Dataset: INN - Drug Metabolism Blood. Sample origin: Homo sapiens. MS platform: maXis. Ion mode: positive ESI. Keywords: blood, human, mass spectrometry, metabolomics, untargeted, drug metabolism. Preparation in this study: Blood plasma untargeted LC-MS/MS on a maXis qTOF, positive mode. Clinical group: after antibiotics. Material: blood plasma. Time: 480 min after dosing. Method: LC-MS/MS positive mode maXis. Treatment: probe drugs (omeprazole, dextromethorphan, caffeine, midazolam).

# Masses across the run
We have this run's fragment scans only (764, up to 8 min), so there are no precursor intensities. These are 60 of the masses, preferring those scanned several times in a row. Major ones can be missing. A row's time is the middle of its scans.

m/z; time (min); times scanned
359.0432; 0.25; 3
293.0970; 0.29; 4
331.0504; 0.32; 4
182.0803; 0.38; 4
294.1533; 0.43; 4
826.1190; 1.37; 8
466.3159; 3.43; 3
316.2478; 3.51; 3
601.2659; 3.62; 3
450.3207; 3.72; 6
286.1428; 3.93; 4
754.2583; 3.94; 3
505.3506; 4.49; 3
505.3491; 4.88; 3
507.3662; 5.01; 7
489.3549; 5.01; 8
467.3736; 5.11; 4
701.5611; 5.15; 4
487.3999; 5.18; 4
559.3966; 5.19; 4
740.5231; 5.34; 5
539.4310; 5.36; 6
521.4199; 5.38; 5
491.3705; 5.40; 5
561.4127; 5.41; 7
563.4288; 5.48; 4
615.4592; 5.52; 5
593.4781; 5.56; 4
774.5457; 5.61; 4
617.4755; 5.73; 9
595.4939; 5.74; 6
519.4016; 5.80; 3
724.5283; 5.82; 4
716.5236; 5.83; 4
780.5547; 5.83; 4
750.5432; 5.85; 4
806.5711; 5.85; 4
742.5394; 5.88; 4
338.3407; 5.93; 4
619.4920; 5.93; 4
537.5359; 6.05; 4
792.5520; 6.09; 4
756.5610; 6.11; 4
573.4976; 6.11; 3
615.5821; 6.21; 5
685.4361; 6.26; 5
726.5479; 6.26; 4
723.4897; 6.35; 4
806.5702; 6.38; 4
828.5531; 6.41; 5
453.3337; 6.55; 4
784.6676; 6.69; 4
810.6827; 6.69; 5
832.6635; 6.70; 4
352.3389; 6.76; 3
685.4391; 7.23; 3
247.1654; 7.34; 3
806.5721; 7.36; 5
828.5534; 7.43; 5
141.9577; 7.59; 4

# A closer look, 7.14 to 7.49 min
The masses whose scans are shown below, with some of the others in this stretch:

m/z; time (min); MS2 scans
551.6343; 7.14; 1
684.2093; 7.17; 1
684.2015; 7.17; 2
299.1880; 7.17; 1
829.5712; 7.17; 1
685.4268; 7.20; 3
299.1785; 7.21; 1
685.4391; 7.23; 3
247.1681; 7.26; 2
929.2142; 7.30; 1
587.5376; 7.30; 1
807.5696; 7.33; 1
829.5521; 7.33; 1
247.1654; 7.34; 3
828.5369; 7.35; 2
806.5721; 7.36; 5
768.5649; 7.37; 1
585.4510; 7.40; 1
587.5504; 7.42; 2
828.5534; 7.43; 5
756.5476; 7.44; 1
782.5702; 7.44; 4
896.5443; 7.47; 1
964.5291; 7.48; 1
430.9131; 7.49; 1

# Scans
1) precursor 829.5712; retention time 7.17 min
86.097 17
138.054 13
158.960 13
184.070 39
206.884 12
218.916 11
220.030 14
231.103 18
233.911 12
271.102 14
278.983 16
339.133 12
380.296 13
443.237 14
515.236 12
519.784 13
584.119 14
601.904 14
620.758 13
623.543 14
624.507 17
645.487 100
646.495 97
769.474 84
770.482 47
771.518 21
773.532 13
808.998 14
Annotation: Tentatively the lipid PC 36:5;O2 (C44H78NO10P, [M+NH4]+). A better scan would help confirm this. (p = 0.69).
Peaks: 773.532 = C42H78O10P+ (C2H4N2 lost); 515.236 = C25H40O9P+; 158.960 = C3N2O4P+; 138.054 = C7H8NO2+; 86.097 = C5H12N+

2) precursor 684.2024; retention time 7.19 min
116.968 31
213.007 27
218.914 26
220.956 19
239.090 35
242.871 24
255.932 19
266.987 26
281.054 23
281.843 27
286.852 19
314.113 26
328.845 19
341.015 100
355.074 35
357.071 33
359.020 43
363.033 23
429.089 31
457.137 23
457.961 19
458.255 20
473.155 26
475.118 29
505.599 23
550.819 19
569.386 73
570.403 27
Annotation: Reads as siloxane background ion. A better scan would help confirm this. (p = 0.93)

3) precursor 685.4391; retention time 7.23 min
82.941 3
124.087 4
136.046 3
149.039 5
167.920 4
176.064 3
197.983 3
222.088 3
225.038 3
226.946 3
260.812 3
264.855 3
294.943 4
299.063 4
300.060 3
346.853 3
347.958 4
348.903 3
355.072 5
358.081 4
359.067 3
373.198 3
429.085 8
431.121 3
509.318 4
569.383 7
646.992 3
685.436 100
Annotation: Reads as siloxane background ion. A better scan would help confirm this. (p = 0.92)

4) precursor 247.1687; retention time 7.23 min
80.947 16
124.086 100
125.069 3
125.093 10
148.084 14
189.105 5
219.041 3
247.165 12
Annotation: Best ion formula, uncertain: C16H23O2+. (p = 0.54)

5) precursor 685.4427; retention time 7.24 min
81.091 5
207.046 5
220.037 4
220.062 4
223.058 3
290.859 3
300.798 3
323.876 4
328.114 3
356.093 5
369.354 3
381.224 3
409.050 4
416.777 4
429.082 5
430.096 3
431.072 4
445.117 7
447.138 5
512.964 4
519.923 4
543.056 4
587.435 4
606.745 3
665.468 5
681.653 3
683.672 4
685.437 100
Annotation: Reads as siloxane background ion. A better scan would help confirm this. (p = 0.86)

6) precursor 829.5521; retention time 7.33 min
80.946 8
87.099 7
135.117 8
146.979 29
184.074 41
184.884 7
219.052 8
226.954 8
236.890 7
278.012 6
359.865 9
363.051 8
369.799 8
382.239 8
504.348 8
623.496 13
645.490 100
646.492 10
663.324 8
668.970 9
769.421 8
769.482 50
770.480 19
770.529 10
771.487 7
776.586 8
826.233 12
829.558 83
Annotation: Losses from the precursor: C3H9N to 770.480. Low-mass fragments fit 135.117 C10H15+. No formula scored well. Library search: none.

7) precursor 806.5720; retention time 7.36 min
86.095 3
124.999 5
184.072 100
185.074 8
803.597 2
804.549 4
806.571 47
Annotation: PC 38:6, C46H80NO8P, [M+H]+; phosphatidylcholine by its class-specific fragments. Only the total of carbons and double bonds is known.
Peaks: 806.571 = precursor; 184.072 = C5H15NO4P+; 124.999 = C2H6O4P+

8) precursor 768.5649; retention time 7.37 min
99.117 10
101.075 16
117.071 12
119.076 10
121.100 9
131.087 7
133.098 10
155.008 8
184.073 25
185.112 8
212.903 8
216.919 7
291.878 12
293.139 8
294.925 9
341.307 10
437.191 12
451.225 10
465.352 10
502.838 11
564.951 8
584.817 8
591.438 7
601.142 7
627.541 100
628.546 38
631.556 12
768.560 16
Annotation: Losses from the precursor: C2H8NO4P to 627.541. Low-mass fragments fit 99.117 C7H15+. No formula scored well. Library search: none.

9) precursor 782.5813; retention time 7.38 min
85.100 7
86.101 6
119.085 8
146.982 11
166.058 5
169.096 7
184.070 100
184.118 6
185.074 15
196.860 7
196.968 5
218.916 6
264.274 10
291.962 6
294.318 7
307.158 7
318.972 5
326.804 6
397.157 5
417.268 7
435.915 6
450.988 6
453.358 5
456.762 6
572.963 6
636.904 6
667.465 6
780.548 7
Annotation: Tentatively the lipid SM 38:6;O3 (C43H77N2O7P, [M+NH4]+). (p = 0.56).
Peaks: 667.465 = C38H68O7P+; 184.070 = C7H10N3O3+; 169.096 = C8H13N2O2+; 119.085 = C9H11+; 85.100 = C6H13+

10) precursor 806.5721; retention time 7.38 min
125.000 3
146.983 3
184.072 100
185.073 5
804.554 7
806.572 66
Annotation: Likely formula C46H80NO8P ([M+H]+, ion C46H81NO8P+). (p = 0.92). Class: Glycerophospholipids.
Peaks: 806.572 = precursor; 184.072 = C5H15NO4P+

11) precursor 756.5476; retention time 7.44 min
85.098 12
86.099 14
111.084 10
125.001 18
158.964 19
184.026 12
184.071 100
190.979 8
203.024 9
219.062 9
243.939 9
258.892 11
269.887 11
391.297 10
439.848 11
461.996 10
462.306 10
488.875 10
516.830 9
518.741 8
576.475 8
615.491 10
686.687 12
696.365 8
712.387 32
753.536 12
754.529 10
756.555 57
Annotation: Best ion formula, uncertain: C42H79NO8P+. A better scan would help confirm this.

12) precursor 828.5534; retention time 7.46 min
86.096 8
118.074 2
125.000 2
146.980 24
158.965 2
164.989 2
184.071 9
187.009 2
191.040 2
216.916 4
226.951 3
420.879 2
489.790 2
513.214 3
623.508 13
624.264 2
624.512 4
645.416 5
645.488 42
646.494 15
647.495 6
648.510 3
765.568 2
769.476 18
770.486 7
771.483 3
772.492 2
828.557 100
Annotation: Comes out with scan 7, and the two masses fit one molecule, C46H80NO8P, as [M+H]+ there and [M+Na]+ here. That would make the ion C46H80NNaO8P+.
Peaks: 828.557 = precursor; 769.476 = C43H71NaO8P+ (C3H9N lost); 146.980 = C2H5NaO4P+; 86.096 = C5H12N+

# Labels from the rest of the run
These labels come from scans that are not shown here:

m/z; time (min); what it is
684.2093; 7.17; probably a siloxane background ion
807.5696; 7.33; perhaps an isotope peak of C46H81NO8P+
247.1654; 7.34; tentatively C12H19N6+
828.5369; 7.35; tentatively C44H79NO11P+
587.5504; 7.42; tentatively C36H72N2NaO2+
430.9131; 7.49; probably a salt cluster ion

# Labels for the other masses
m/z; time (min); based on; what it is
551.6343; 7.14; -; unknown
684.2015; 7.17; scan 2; probably a siloxane background ion
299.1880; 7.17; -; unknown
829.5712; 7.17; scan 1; tentatively PC 36:5;O2, C44H78NO10P [M+NH4]+
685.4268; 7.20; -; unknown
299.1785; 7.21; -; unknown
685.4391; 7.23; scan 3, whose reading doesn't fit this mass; unknown
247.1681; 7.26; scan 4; tentatively C16H23O2+
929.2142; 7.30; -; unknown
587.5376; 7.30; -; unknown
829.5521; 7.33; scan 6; unknown
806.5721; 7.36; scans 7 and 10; PC 38:6, C46H80NO8P [M+H]+
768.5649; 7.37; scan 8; unknown
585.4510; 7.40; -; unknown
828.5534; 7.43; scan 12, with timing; probably [M+Na]+ of the molecule that gives 806.5721 (PC 38:6)
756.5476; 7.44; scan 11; tentatively C42H79NO8P+
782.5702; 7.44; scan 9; tentatively SM 38:6;O3, C43H77N2O7P [M+NH4]+
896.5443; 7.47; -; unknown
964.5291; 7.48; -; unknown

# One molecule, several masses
- At 7.36 min, 2 masses probably come from one molecule, PC 38:6 (C46H80NO8P): 806.5721 [M+H]+ and 828.5534 [M+Na]+.